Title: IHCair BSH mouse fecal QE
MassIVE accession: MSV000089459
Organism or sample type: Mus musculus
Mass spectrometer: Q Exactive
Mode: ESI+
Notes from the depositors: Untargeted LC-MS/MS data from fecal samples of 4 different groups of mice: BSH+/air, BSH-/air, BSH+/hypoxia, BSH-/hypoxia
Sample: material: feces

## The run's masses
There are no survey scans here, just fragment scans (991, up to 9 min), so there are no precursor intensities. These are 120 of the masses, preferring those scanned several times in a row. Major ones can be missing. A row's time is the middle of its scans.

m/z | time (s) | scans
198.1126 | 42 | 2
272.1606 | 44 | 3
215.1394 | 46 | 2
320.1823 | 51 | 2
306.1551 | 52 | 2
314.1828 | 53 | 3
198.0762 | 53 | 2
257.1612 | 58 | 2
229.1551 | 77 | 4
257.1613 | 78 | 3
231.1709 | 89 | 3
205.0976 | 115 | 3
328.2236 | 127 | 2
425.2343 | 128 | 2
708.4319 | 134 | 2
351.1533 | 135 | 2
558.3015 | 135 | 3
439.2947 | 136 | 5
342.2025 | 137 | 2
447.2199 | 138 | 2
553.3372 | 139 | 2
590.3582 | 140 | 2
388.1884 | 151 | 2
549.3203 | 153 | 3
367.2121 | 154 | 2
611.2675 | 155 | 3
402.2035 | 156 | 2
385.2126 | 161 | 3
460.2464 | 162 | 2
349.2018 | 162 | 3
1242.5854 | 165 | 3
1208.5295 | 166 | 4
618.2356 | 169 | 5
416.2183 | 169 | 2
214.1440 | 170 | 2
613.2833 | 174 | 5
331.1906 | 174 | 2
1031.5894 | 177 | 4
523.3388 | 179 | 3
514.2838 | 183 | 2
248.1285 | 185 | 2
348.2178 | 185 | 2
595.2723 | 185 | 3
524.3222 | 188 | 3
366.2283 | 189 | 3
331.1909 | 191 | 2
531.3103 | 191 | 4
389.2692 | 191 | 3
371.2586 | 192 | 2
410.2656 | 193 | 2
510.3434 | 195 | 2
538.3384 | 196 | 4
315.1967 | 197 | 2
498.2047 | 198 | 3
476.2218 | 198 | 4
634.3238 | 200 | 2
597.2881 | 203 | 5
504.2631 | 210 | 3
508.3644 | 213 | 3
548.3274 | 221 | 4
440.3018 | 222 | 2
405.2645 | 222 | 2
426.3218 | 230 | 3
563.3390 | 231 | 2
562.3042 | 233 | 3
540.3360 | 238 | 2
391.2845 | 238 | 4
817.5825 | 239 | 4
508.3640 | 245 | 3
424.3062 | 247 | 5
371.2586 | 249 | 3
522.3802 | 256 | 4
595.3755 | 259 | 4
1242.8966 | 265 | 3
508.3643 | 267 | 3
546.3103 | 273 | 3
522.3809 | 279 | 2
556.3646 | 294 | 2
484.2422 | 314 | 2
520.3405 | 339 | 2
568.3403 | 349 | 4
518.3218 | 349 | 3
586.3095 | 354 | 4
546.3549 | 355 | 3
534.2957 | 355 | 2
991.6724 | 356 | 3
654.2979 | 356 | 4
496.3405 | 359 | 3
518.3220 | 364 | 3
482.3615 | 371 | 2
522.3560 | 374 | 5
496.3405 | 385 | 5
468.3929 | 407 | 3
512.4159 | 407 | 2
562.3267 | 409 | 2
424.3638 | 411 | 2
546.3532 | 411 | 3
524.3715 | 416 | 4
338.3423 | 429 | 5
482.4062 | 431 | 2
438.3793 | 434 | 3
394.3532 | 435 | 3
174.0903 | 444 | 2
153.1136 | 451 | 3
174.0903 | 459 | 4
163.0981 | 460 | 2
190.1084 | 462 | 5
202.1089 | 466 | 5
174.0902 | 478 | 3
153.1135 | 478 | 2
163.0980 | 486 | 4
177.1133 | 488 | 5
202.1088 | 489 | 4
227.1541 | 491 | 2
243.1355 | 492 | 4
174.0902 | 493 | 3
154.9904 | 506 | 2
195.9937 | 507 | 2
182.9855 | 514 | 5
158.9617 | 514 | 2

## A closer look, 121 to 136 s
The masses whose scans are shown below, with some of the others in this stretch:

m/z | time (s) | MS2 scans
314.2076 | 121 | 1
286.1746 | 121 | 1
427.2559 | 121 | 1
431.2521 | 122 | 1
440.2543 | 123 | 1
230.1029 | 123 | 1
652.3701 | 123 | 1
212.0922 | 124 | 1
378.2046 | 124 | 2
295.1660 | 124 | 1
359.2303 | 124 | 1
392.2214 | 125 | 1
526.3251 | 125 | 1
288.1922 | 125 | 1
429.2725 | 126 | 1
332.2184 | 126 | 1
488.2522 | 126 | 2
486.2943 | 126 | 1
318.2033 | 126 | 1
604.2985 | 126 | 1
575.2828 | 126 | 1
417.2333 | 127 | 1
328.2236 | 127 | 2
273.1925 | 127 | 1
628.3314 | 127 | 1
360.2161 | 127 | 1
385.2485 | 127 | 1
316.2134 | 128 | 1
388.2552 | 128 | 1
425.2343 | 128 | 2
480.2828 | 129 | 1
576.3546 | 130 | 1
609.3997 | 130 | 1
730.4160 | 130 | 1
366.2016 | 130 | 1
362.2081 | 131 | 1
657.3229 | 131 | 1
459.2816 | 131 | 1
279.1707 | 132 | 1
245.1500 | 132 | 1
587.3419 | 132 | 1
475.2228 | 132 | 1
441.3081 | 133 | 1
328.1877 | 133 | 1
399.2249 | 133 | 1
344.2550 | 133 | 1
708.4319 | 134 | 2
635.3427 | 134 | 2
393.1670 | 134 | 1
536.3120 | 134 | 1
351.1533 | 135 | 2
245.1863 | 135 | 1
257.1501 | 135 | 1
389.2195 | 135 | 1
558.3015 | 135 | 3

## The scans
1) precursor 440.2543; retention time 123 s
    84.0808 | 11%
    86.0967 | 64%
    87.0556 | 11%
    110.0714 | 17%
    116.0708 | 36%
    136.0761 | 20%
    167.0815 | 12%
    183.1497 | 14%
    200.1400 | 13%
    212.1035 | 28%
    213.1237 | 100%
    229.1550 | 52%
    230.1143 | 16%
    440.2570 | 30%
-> Formula candidates: C25H34N3O4+, score 0.81. If right, neutral C25H33N3O4, [M+H]+. Under C25H34N3O4+: fragment formulas: 230.1143 C9H16N3O4+, 229.1550 C11H21N2O3+, 213.1237 C10H17N2O3+, 212.1035 C9H14N3O3+, 200.1400 C9H18N3O2+, 183.1497 C10H19N2O+, 167.0815 C8H11N2O2+, 136.0761 C8H10NO+, 116.0708 C5H10NO2+, 110.0714 C5H8N3+, 87.0556 C3H7N2O+, 86.0967 C5H12N+, 84.0808 C5H10N+.

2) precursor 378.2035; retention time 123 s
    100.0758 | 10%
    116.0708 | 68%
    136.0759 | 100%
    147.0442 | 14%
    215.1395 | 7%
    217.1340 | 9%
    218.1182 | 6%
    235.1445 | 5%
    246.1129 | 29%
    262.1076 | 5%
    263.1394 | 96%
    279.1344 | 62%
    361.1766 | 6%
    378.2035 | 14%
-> Tentatively Val-Tyr-Pro, CC(C)C(N)C(=O)NC(Cc1ccc(O)cc1)C(=O)N1CCCC1C(=O)O or a related isomer (C19H27N3O5, [M+H]+). Likely class: Carboxylic acids and derivatives.
Possible structures for C19H27N3O5 [M+H]+ (probability): Val-Tyr-Pro, CC(C)C(N)C(=O)NC(Cc1ccc(O)cc1)C(=O)N1CCCC1C(=O)O, p=13%; NCCCCC(=O)NC(Cc1ccc(O)cc1)C(=O)N1CCCC1C(=O)O (in silico), p=11%; Tyr-Val-Pro, CC(C)C(NC(=O)C(N)Cc1ccc(O)cc1)C(=O)N1CCCC1C(=O)O, p=7%; not listed, p=69%
Peak formulas, by exact mass: m/z 100.0758 C5H10NO+; m/z 116.0708 C5H10NO2+; m/z 136.0759 C8H10NO+; m/z 147.0442 C9H7O2+; m/z 215.1395 C10H19N2O3+ (loss of C9H9NO2); m/z 217.1340 C13H17N2O+ (loss of C6H11NO4); m/z 218.1182 C13H16NO2+ (loss of C6H12N2O3); m/z 235.1445 C13H19N2O2+ (loss of C6H9NO3); m/z 246.1129 C14H16NO3+ (loss of C5H12N2O2); m/z 262.1076 C14H16NO4+ (loss of C5H12N2O); m/z 263.1394 C14H19N2O3+ (loss of C5H9NO2); m/z 279.1344 C14H19N2O4+ (loss of C5H9NO); m/z 361.1766 C19H25N2O5+ (loss of NH3); m/z 378.2035 C19H28N3O5+ (precursor)

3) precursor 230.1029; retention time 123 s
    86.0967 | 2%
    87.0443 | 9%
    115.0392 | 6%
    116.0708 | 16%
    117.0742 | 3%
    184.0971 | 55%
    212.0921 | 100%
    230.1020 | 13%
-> [M+H]+ of C10H15NO5, probably 1-(4-carboxybutanoyl)pyrrolidine-2-carboxylic acid, O=C(O)CCCC(=O)N1CCCC1C(=O)O.
Possible structures for C10H15NO5 [M+H]+ (probability): 1-(4-carboxybutanoyl)pyrrolidine-2-carboxylic acid, O=C(O)CCCC(=O)N1CCCC1C(=O)O, p=72%; 1-[(3R)-3-carboxybutanoyl]pyrrolidine-2-carboxylic acid, CC(CC(=O)N1CCCC1C(=O)O)C(=O)O, p=3%; not listed, p=25%
Peak formulas, by exact mass: m/z 87.0443 C4H7O2+ (*CCCC(=O)O); m/z 115.0392 C5H7O3+ (*C(=O)CCCC(=O)O); m/z 116.0708 C5H10NO2+ (*N1CCCC1C(=O)O); m/z 184.0971 C9H14NO3+ (loss of CH2O2); m/z 212.0921 C10H14NO4+ (loss of H2O); m/z 230.1020 C10H16NO5+ (precursor)

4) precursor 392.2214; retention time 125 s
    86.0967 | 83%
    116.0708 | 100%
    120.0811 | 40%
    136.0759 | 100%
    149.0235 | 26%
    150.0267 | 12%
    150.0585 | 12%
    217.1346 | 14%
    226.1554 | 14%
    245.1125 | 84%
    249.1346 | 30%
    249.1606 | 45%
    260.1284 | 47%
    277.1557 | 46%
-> Fragments with one fitting formula: 136.0759 C8H10NO+, 120.0811 C8H10N+, 116.0708 C5H10NO2+, 86.0967 C5H12N+. Commonly read as 136.0759 (tyrosine immonium), 120.0811 (phenylalanine immonium), 86.0967 (leucine or isoleucine immonium), though other structures fit. Formula candidates: C17H34N3O5S+, score 0.14.

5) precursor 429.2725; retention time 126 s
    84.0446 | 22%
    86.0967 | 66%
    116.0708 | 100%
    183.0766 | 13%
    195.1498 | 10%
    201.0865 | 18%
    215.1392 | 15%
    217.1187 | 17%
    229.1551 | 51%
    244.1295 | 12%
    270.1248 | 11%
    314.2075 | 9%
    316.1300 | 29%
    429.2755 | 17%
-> Likely formula C20H36N4O6 ([M+H]+, ion C20H37N4O6+). This scan alone may not settle the call.
Peak formulas, by exact mass: m/z 84.0446 C4H6NO+; m/z 86.0967 C5H12N+; m/z 116.0708 C5H10NO2+; m/z 183.0766 C8H11N2O3+; m/z 195.1498 C11H19N2O+; m/z 201.0865 C8H13N2O4+; m/z 215.1392 C10H19N2O3+; m/z 217.1187 C9H17N2O4+; m/z 229.1551 C11H21N2O3+; m/z 244.1295 C10H18N3O4+ (loss of C10H19NO2); m/z 270.1248 C17H18O3+•; m/z 314.2075 C15H28N3O4+ (loss of C5H9NO2); m/z 429.2755 C20H37N4O6+ (precursor)

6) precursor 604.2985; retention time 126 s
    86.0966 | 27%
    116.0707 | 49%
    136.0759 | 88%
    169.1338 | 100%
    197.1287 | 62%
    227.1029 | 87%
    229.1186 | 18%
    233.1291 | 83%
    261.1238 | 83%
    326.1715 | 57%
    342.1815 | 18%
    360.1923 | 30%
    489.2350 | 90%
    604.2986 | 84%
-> [M+H]+ of C29H41N5O9; probably beta-casochemotide-1, CC(C)C(NC(=O)C1CCCN1C(=O)C(N)Cc1ccc(O)cc1)C(=O)NC(CCC(=O)O)C(=O)N1CCCC1C(=O)O or a near isomer. Likely class: Polypeptides.
Peak formulas, by exact mass: m/z 86.0966 C5H12N+; m/z 116.0707 C5H10NO2+; m/z 136.0759 C8H10NO+; m/z 169.1338 C9H17N2O+; m/z 197.1287 C10H17N2O2+; m/z 227.1029 C10H15N2O4+; m/z 229.1186 C10H17N2O4+; m/z 233.1291 C13H17N2O2+; m/z 261.1238 C14H17N2O3+; m/z 326.1715 C15H24N3O5+; m/z 342.1815 C19H24N3O3+; m/z 360.1923 C19H26N3O4+; m/z 489.2350 C24H33N4O7+ (loss of C5H9NO2); m/z 604.2986 C29H42N5O9+ (precursor)

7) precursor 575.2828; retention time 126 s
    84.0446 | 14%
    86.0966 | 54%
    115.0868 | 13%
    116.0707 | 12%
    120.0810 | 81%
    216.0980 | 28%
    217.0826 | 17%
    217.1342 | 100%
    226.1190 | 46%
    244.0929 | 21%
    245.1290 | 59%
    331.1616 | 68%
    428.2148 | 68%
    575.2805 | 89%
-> [M+H]+ of C27H38N6O8; probably NC(=O)CCC(NC(=O)C1CCCN1C(=O)C1CCCN1C(=O)C(N)Cc1ccccc1)C(=O)NC(CO)C(=O)O or a near isomer.
Peak formulas, by exact mass: m/z 84.0446 C4H6NO+; m/z 86.0966 C5H12N+; m/z 115.0868 C5H11N2O+; m/z 116.0707 C5H10NO2+; m/z 120.0810 C8H10N+; m/z 216.0980 C8H14N3O4+; m/z 217.1342 C13H17N2O+; m/z 226.1190 C10H16N3O3+; m/z 244.0929 C9H14N3O5+; m/z 245.1290 C14H17N2O2+; m/z 331.1616 C13H23N4O6+; m/z 428.2148 C18H30N5O7+ (loss of C9H9NO); m/z 575.2805 C27H39N6O8+ (precursor)

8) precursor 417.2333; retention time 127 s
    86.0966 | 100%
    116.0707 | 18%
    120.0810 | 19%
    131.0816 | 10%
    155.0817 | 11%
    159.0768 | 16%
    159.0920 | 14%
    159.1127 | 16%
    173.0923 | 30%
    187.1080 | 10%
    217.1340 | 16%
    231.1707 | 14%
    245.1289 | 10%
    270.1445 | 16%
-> Likely formula C18H32N4O7 ([M+H]+, ion C18H33N4O7+). This scan alone may not settle the call.
Peak formulas, by exact mass: m/z 86.0966 C5H12N+; m/z 116.0707 C5H10NO2+; m/z 120.0810 C8H10N+; m/z 131.0816 C5H11N2O2+; m/z 155.0817 C7H11N2O2+; m/z 159.0768 C6H11N2O3+; m/z 159.0920 C10H11N2+; m/z 159.1127 C7H15N2O2+; m/z 173.0923 C7H13N2O3+; m/z 187.1080 C8H15N2O3+; m/z 217.1340 C13H17N2O+; m/z 231.1707 C11H23N2O3+ (loss of C7H10N2O4); m/z 270.1445 C12H20N3O4+ (loss of C6H13NO3)

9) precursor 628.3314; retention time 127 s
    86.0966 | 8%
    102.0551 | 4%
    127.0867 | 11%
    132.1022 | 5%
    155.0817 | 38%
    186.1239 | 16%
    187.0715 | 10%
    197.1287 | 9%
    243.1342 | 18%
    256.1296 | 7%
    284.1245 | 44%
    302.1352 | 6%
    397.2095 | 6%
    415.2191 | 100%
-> Likely formula C27H45N7O10 ([M+H]+, ion C27H46N7O10+).
Peak formulas, by exact mass: m/z 86.0966 C5H12N+; m/z 127.0867 C6H11N2O+; m/z 132.1022 C6H14NO2+; m/z 155.0817 C7H11N2O2+; m/z 186.1239 C8H16N3O2+; m/z 187.0715 C7H11N2O4+; m/z 197.1287 C10H17N2O2+; m/z 243.1342 C11H19N2O4+; m/z 397.2095 C18H29N4O6+; m/z 415.2191 C18H31N4O7+

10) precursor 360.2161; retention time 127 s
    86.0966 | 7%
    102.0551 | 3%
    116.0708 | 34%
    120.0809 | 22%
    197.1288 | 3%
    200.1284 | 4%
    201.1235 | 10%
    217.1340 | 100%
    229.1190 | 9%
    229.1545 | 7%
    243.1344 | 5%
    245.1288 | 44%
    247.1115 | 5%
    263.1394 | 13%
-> Fragments with one fitting formula: 120.0809 C8H10N+, 116.0708 C5H10NO2+, 86.0966 C5H12N+. Commonly read as 120.0809 (phenylalanine immonium), though other structures fit.

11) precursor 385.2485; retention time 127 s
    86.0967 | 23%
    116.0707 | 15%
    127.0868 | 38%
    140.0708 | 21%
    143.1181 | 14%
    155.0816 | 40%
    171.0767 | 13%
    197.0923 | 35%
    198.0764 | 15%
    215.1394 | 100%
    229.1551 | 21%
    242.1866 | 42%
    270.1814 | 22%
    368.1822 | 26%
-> Fragments with one fitting formula: 171.0767 C7H11N2O3+, 155.0816 C7H11N2O2+, 143.1181 C7H15N2O+, 140.0708 C7H10NO2+, 127.0868 C6H11N2O+, 116.0707 C5H10NO2+, 86.0967 C5H12N+. Commonly read as 86.0967 (leucine or isoleucine immonium), though other structures fit.

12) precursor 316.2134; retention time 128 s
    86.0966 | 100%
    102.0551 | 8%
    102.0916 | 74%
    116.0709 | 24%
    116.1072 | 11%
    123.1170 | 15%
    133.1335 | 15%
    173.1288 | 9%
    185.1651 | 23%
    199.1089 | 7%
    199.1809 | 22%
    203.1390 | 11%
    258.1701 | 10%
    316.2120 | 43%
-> Likely formula C16H29NO5 ([M+H]+, ion C16H30NO5+). This scan alone may not settle the call.
Possible structures for C16H29NO5 [M+H]+ (probability): COC(=O)CCC(=O)OCCN1C(C)(C)CC(O)CC1(C)C, p=9%; CC1(C)CC(OC(=O)CCCC(=O)O)CC(C)(C)N1CCO (in silico), p=3%; not listed, p=88%
Peak formulas, by exact mass: m/z 86.0966 C5H12N+; m/z 102.0551 C4H8NO2+; m/z 102.0916 C5H12NO+; m/z 116.0709 C5H10NO2+; m/z 116.1072 C6H14NO+; m/z 123.1170 C9H15+ (loss of C7H15NO5); m/z 258.1701 C13H24NO4+ (loss of C3H6O); m/z 316.2120 C16H30NO5+ (precursor)

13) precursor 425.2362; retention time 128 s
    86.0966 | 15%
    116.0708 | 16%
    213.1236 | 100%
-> Possibly a dimer of the ion at 213.1236. Fragments with one fitting formula: 116.0708 C5H10NO2+, 86.0966 C5H12N+.

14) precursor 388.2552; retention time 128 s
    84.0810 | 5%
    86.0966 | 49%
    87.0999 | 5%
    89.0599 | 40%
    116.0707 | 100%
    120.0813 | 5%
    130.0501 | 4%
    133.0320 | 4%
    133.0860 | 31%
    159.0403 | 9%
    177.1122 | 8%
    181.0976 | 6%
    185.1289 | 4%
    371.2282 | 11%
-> Composition C16H38NO9+; not identified further. This scan alone may not settle the call.
Peak formulas, by exact mass: m/z 89.0599 C4H9O2+; m/z 133.0860 C6H13O3+; m/z 177.1122 C8H17O4+; m/z 371.2282 C16H35O9+ (loss of NH3)

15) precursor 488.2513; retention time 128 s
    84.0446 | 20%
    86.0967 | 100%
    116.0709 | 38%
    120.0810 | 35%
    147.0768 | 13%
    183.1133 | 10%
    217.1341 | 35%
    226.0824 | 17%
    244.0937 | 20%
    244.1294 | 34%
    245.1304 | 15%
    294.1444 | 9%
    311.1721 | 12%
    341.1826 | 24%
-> Tentative composition C24H34N5O6+.
Peak formulas, by exact mass: m/z 84.0446 C4H6NO+; m/z 86.0967 C5H12N+; m/z 116.0709 C5H10NO2+; m/z 120.0810 C8H10N+; m/z 147.0768 C5H11N2O3+; m/z 183.1133 C9H15N2O2+; m/z 217.1341 C13H17N2O+; m/z 226.0824 C9H12N3O4+; m/z 244.0937 C9H14N3O5+; m/z 244.1294 C10H18N3O4+; m/z 294.1444 C14H20N3O4+ (loss of C10H14N2O2); m/z 311.1721 C14H23N4O4+ (loss of C10H11NO2); m/z 341.1826 C15H25N4O5+ (loss of C9H9NO)

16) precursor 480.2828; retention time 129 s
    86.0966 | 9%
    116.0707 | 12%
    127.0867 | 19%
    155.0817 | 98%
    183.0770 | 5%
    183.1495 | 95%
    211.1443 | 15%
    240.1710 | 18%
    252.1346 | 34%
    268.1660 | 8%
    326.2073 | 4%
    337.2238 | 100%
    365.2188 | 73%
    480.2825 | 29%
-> Tentatively CCC(C)C(NC(=O)C1CCCN1C(=O)CNC(=O)C1CCCN1)C(=O)N1CCCC1C(=O)O or a related isomer (C23H37N5O6, [M+H]+).
Peak formulas, by exact mass: m/z 86.0966 C5H12N+; m/z 116.0707 C5H10NO2+; m/z 127.0867 C6H11N2O+; m/z 155.0817 C7H11N2O2+; m/z 183.0770 C8H11N2O3+; m/z 183.1495 C10H19N2O+; m/z 211.1443 C11H19N2O2+; m/z 240.1710 C12H22N3O2+; m/z 252.1346 C12H18N3O3+; m/z 268.1660 C13H22N3O3+; m/z 337.2238 C17H29N4O3+ (loss of C6H9NO3); m/z 365.2188 C18H29N4O4+ (loss of C5H9NO2); m/z 480.2825 C23H38N5O6+ (precursor)

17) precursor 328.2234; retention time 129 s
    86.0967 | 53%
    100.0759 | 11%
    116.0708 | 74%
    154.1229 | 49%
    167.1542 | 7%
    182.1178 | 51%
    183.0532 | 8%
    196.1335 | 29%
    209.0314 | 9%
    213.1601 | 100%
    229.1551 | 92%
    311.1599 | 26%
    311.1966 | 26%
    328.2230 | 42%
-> Likely formula C16H29N3O4 ([M+H]+, ion C16H30N3O4+). Likely class: Carboxylic acids and derivatives.
Possible structures for C16H29N3O4 [M+H]+ (probability): Val-Leu-Pro, CC(C)CC(NC(=O)C(N)C(C)C)C(=O)N1CCCC1C(=O)O, p=15%; Val-Ile-Pro, CCC(C)C(NC(=O)C(N)C(C)C)C(=O)N1CCCC1C(=O)O, p=10%; Ile-Val-Pro, CCC(C)C(N)C(=O)NC(C(=O)N1CCCC1C(=O)O)C(C)C, p=5%; Leu-Val-Pro, CC(C)CC(N)C(=O)NC(C(=O)N1CCCC1C(=O)O)C(C)C, p=5%; not listed, p=65%
Peak formulas, by exact mass: m/z 86.0967 C5H12N+; m/z 100.0759 C5H10NO+; m/z 116.0708 C5H10NO2+; m/z 154.1229 C9H16NO+ (loss of C7H14N2O3); m/z 167.1542 C10H19N2+ (loss of C6H11NO4); m/z 182.1178 C10H16NO2+ (loss of C6H14N2O2); m/z 196.1335 C11H18NO2+ (loss of C5H12N2O2); m/z 213.1601 C11H21N2O2+ (loss of C5H9NO2); m/z 229.1551 C11H21N2O3+ (loss of C5H9NO); m/z 311.1966 C16H27N2O4+ (loss of NH3); m/z 328.2230 C16H30N3O4+ (precursor)

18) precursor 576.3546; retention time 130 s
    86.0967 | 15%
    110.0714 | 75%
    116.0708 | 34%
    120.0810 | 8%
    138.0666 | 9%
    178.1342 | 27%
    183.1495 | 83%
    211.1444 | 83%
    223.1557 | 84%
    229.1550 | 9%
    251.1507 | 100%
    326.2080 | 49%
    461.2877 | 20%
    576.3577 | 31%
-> Likely formula C28H45N7O6 ([M+H]+, ion C28H46N7O6+).
Peak formulas, by exact mass: m/z 86.0967 C5H12N+; m/z 110.0714 C5H8N3+; m/z 116.0708 C5H10NO2+; m/z 120.0810 C8H10N+; m/z 138.0666 C6H8N3O+; m/z 178.1342 C10H16N3+; m/z 183.1495 C10H19N2O+; m/z 211.1444 C11H19N2O2+; m/z 223.1557 C11H19N4O+; m/z 229.1550 C11H21N2O3+; m/z 251.1507 C12H19N4O2+; m/z 461.2877 C23H37N6O4+ (loss of C5H9NO2); m/z 576.3577 C28H46N7O6+ (precursor)

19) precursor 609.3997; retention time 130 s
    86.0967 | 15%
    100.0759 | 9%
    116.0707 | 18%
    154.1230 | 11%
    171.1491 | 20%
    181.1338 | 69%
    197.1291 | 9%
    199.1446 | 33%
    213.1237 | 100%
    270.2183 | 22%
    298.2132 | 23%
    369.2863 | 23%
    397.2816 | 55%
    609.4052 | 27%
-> Fragments with one fitting formula: 154.1230 C9H16NO+, 116.0707 C5H10NO2+, 100.0759 C5H10NO+, 86.0967 C5H12N+. Commonly read as 86.0967 (leucine or isoleucine immonium), though other structures fit.

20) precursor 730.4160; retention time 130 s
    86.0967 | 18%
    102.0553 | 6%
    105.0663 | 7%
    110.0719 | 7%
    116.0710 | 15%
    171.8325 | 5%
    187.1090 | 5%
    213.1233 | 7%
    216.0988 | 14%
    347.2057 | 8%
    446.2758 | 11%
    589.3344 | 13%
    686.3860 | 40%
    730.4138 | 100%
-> Tentative composition C34H57N7NaO9+. This ion alone may not settle the call.
Peak formulas, by exact mass: m/z 86.0967 C5H12N+; m/z 102.0553 C4H8NO2+; m/z 105.0663 C3H9N2O2+; m/z 110.0719 C5H8N3+; m/z 116.0710 C5H10NO2+; m/z 187.1090 C11H16NaO+; m/z 213.1233 C10H17N2O3+; m/z 730.4138 C34H57N7NaO9+ (precursor)

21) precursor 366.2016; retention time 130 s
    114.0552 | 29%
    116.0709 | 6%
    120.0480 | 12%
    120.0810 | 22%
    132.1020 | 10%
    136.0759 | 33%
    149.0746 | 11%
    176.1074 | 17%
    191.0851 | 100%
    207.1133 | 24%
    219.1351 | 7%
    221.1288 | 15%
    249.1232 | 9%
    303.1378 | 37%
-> Tentative composition C18H28N3O5+. This scan alone may not settle the call.
Possible structures for C18H27N3O5 [M+H]+ (probability): Phe-Thr-Val, CC(C)C(NC(=O)C(NC(=O)C(N)Cc1ccccc1)C(C)O)C(=O)O, p=35%; not listed, p=65%
Peak formulas, by exact mass: m/z 114.0552 C5H8NO2+; m/z 116.0709 C5H10NO2+; m/z 120.0810 C8H10N+; m/z 132.1020 C6H14NO2+; m/z 136.0759 C8H10NO+; m/z 176.1074 C11H14NO+ (loss of C7H14N2O4); m/z 191.0851 C15H11+; m/z 207.1133 C11H15N2O2+ (loss of C7H13NO3); m/z 219.1351 C9H19N2O4+ (loss of C9H9NO); m/z 221.1288 C12H17N2O2+ (loss of C6H11NO3); m/z 249.1232 C13H17N2O3+ (loss of C5H11NO2)

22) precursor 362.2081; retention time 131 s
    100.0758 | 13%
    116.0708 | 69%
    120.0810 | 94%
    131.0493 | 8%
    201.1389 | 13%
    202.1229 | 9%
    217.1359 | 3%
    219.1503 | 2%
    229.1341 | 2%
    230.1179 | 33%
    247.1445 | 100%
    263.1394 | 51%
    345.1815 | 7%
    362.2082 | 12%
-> Tentatively Val-Phe-Pro, CC(C)C(N)C(=O)NC(Cc1ccccc1)C(=O)N1CCCC1C(=O)O or a related isomer (C19H27N3O4, [M+H]+).
Peak formulas, by exact mass: m/z 100.0758 C5H10NO+; m/z 116.0708 C5H10NO2+; m/z 120.0810 C8H10N+; m/z 131.0493 C9H7O+; m/z 201.1389 C13H17N2+ (loss of C6H11NO4); m/z 202.1229 C13H16NO+ (loss of C6H12N2O3); m/z 230.1179 C14H16NO2+ (loss of C5H12N2O2); m/z 247.1445 C14H19N2O2+ (loss of C5H9NO2); m/z 263.1394 C14H19N2O3+ (loss of C5H9NO); m/z 345.1815 C19H25N2O4+ (loss of NH3); m/z 362.2082 C19H28N3O4+ (precursor)

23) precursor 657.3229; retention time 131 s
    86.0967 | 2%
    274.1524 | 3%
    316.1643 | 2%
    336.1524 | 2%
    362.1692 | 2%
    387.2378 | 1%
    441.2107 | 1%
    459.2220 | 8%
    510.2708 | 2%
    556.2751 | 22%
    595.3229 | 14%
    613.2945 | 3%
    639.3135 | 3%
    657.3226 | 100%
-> Likely formula C30H46N6O9 ([M+Na]+, ion C30H46N6NaO9+). Likely class: Polypeptides.
Possible structures for C30H46N6O9 [M+Na]+ (probability): CC(C)CC(NC(=O)C1CCCN1C(=O)C1CCC(=O)N1)C(=O)N1CCCC1C(=O)N1CCCC1C(=O)NC(C(=O)O)C(C)O (in silico), p=13%; CCC(C)C(NC(=O)C1CCCN1C(=O)C1CCC(=O)N1)C(=O)N1CCCC1C(=O)N1CCCC1C(=O)NC(C(=O)O)C(C)O (in silico), p=7%; not listed, p=80%
Peak formulas, by exact mass: m/z 86.0967 C5H12N+; m/z 316.1643 C15H23N3NaO3+; m/z 595.3229 C29H44N6NaO6+ (loss of CH2O3); m/z 613.2945 C28H42N6NaO8+ (loss of C2H4O); m/z 639.3135 C30H44N6NaO8+ (loss of H2O); m/z 657.3226 C30H46N6NaO9+ (precursor)

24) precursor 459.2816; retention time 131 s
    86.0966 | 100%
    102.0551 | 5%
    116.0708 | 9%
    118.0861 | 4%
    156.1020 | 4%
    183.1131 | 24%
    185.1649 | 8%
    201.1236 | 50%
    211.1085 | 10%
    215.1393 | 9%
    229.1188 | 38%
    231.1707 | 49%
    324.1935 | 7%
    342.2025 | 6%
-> Likely formula C21H38N4O7 ([M+H]+, ion C21H39N4O7+).
Possible structures for C21H38N4O7 [M+H]+ (probability): CC(C)CC(NC(=O)C(NC(=O)C(N)CCC(=O)O)C(C)C)C(=O)NC(C(=O)O)C(C)C (in silico), p=16%; not listed, p=84%
Peak formulas, by exact mass: m/z 86.0966 C5H12N+; m/z 102.0551 C4H8NO2+; m/z 116.0708 C5H10NO2+; m/z 156.1020 C8H14NO2+; m/z 183.1131 C9H15N2O2+; m/z 185.1649 C10H21N2O+; m/z 201.1236 C9H17N2O3+; m/z 211.1085 C10H15N2O3+; m/z 215.1393 C10H19N2O3+; m/z 229.1188 C10H17N2O4+; m/z 231.1707 C11H23N2O3+; m/z 342.2025 C16H28N3O5+ (loss of C5H11NO2)

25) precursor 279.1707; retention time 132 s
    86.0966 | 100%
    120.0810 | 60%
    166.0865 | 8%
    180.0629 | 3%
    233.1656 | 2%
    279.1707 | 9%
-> Tentatively H-Leu-Phe-OH, CC(C)CC(N)C(=O)NC(Cc1ccccc1)C(=O)O or a related isomer (C15H22N2O3, [M+H]+). Likely class: Carboxylic acids and derivatives.
Peak formulas, by exact mass: m/z 86.0966 C5H12N+ (loss of C10H11NO3); m/z 120.0810 C8H10N+ (loss of C7H13NO3); m/z 166.0865 C9H12NO2+ (loss of C6H11NO); m/z 279.1707 C15H23N2O3+ (precursor)

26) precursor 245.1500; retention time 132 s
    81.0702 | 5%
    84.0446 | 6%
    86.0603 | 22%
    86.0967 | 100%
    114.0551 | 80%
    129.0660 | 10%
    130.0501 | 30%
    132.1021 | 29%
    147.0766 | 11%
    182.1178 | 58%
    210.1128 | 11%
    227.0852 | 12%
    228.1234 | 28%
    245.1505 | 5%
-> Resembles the [M+H]+ spectrum of gamma-Glutamylleucine (CC(C)CC(NC(=O)CCC(N)C(=O)O)C(=O)O, m/z 261.1445); the precursor differs by -O. That gives C11H20N2O4 ([M+H]+). Treat the relationship as a lead only.
Peak formulas, by exact mass: m/z 84.0446 C4H6NO+ (loss of C7H15NO3); m/z 86.0603 C4H8NO+ (loss of C7H13NO3); m/z 86.0967 C5H12N+ (loss of C6H9NO4); m/z 114.0551 C5H8NO2+ (loss of C6H13NO2); m/z 130.0501 C5H8NO3+ (loss of C6H13NO); m/z 132.1021 C6H14NO2+ (loss of C5H7NO2); m/z 182.1178 C10H16NO2+ (loss of CH5NO2); m/z 228.1234 C11H18NO4+ (loss of NH3); m/z 245.1505 C11H21N2O4+ (precursor)

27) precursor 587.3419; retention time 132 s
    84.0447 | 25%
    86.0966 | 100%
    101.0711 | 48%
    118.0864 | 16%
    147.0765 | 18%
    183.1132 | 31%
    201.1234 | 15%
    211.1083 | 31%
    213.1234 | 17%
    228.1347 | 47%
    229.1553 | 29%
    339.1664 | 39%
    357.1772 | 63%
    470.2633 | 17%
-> Likely formula C26H46N6O9 ([M+H]+, ion C26H47N6O9+).
Peak formulas, by exact mass: m/z 84.0447 C4H6NO+; m/z 86.0966 C5H12N+; m/z 101.0711 C4H9N2O+; m/z 118.0864 C5H12NO2+; m/z 147.0765 C5H11N2O3+; m/z 183.1132 C9H15N2O2+; m/z 201.1234 C9H17N2O3+; m/z 211.1083 C10H15N2O3+; m/z 213.1234 C10H17N2O3+; m/z 228.1347 C10H18N3O3+; m/z 229.1553 C11H21N2O3+; m/z 357.1772 C15H25N4O6+

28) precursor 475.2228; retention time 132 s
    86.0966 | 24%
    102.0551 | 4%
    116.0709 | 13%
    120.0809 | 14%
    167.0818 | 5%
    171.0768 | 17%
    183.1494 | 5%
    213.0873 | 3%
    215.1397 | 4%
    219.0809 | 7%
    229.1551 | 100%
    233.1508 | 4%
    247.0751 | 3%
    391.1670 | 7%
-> Likely formula C20H34N4O7S ([M+H]+, ion C20H35N4O7S+).
Possible structures for C20H34N4O7S [M+H]+ (probability): CCC(C)C(NC(=O)C1CCCN1C(=O)C(CCSC)NC(=O)C(N)CC(=O)O)C(=O)O (in silico), p=9%; CSCCC(NC(=O)C(N)CC(=O)O)C(=O)N1CCCC1C(=O)NC(CC(C)C)C(=O)O (in silico), p=4%; not listed, p=87%
Peak formulas, by exact mass: m/z 86.0966 C5H12N+; m/z 116.0709 C5H10NO2+; m/z 120.0809 C8H10N+; m/z 167.0818 C8H11N2O2+; m/z 171.0768 C7H11N2O3+; m/z 183.1494 C10H19N2O+; m/z 215.1397 C10H19N2O3+; m/z 229.1551 C11H21N2O3+; m/z 233.1508 C10H21N2O4+

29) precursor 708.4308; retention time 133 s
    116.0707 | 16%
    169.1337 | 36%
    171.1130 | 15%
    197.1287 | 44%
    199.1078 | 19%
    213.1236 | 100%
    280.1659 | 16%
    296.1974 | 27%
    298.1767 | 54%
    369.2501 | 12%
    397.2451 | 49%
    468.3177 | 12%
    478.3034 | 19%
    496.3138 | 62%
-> [M+H]+ of C34H57N7O9; probably CC(C)C(NC(=O)C(NC(=O)C1CCCN1C(=O)C(N)C(C)O)C(C)C)C(=O)NC(C(=O)N1CCCC1C(=O)N1CCCC1C(=O)O)C(C)C or a near isomer.
Peak formulas, by exact mass: m/z 116.0707 C5H10NO2+; m/z 169.1337 C9H17N2O+; m/z 171.1130 C8H15N2O2+; m/z 197.1287 C10H17N2O2+; m/z 199.1078 C9H15N2O3+; m/z 213.1236 C10H17N2O3+; m/z 280.1659 C14H22N3O3+; m/z 296.1974 C15H26N3O3+; m/z 496.3138 C24H42N5O6+

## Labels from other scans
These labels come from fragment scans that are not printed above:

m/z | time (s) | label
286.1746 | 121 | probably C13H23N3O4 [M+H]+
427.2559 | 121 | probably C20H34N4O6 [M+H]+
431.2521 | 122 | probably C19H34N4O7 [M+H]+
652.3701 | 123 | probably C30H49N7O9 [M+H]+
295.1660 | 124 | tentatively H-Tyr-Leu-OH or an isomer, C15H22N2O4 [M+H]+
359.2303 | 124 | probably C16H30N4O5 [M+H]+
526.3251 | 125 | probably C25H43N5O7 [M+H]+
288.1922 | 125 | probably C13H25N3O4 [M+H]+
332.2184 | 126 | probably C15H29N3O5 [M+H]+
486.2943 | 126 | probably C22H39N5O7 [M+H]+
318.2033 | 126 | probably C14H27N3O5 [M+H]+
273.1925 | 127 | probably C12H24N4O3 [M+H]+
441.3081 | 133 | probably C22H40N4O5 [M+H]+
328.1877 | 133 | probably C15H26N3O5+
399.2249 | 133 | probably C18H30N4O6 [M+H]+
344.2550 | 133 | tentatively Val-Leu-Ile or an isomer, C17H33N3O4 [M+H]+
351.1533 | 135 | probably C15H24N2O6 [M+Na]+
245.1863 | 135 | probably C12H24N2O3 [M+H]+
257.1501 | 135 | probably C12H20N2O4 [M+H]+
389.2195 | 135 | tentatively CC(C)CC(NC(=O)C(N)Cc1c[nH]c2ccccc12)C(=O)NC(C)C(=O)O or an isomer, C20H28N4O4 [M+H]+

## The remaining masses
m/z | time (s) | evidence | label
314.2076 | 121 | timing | probably [M+H-H2O]+ of the molecule that gives 332.2184 (C15H29N3O5)
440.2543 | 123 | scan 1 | unassigned
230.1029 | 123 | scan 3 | likely 1-(4-carboxybutanoyl)pyrrolidine-2-carboxylic acid, C10H15NO5 [M+H]+
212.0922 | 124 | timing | probably [M+H-H2O]+ of the molecule that gives 230.1029 (C10H15NO5)
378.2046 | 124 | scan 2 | tentatively Val-Tyr-Pro or an isomer, C19H27N3O5 [M+H]+
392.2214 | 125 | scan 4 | unassigned
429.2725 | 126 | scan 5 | probably C20H36N4O6 [M+H]+
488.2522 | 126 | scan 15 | tentatively C24H34N5O6+
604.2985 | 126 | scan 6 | likely beta-casochemotide-1 or an isomer, C29H41N5O9 [M+H]+
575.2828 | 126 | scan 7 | likely NC(=O)CCC(NC(=O)C1CCCN1C(=O)C1CCCN1C(=O)C(N)Cc1ccccc1)C(=O)NC(CO)C(=O)O or an isomer, C27H38N6O8 [M+H]+
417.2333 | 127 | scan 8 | probably C18H32N4O7 [M+H]+
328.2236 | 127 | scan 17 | probably C16H29N3O4 [M+H]+
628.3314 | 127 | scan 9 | probably C27H45N7O10 [M+H]+
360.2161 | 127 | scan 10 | unassigned
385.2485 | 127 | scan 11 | unassigned
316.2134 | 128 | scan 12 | probably C16H29NO5 [M+H]+
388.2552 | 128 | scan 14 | probably C16H38NO9+
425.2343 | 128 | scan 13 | unassigned
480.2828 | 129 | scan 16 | tentatively CCC(C)C(NC(=O)C1CCCN1C(=O)CNC(=O)C1CCCN1)C(=O)N1CCCC1C(=O)O or an isomer, C23H37N5O6 [M+H]+
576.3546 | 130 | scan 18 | probably C28H45N7O6 [M+H]+
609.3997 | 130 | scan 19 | unassigned
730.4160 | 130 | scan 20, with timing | probably [M+Na]+ of the molecule that gives 708.4319 (C34H57N7O9)
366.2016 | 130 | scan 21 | tentatively C18H28N3O5+
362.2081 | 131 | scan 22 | tentatively Val-Phe-Pro or an isomer, C19H27N3O4 [M+H]+
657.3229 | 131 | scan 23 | probably C30H46N6O9 [M+Na]+
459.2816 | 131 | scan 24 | probably C21H38N4O7 [M+H]+
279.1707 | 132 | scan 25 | tentatively H-Leu-Phe-OH or an isomer, C15H22N2O3 [M+H]+
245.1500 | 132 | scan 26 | probably C11H20N2O4 [M+H]+
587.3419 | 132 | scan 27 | probably C26H46N6O9 [M+H]+
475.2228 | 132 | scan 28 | probably C20H34N4O7S [M+H]+
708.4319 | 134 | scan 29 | likely CC(C)C(NC(=O)C(NC(=O)C1CCCN1C(=O)C(N)C(C)O)C(C)C)C(=O)NC(C(=O)N1CCCC1C(=O)N1CCCC1C(=O)O)C(C)C or an isomer, C34H57N7O9 [M+H]+
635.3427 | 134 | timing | probably [M+H]+ of the molecule that gives 657.3229 (C30H46N6O9)
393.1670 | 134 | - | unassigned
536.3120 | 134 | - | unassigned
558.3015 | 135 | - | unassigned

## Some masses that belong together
- At 123 s, 2 masses probably come from one molecule, likely 1-(4-carboxybutanoyl)pyrrolidine-2-carboxylic acid (C10H15NO5): 230.1029 [M+H]+ and 212.0922 [M+H-H2O]+.
- At 126 s, 2 masses probably come from one molecule, C15H29N3O5: 332.2184 [M+H]+ and 314.2076 [M+H-H2O]+.
- At 131 s, 2 masses probably come from one molecule, C30H46N6O9: 657.3229 [M+Na]+ and 635.3427 [M+H]+.
- At 134 s, 2 masses probably come from one molecule, likely CC(C)C(NC(=O)C(NC(=O)C1CCCN1C(=O)C(N)C(C)O)C(C)C)C(=O)NC(C(=O)N1CCCC1C(=O)N1CCCC1C(=O)O)C(C)C or an isomer (C34H57N7O9): 708.4319 [M+H]+ and 730.4160 [M+Na]+.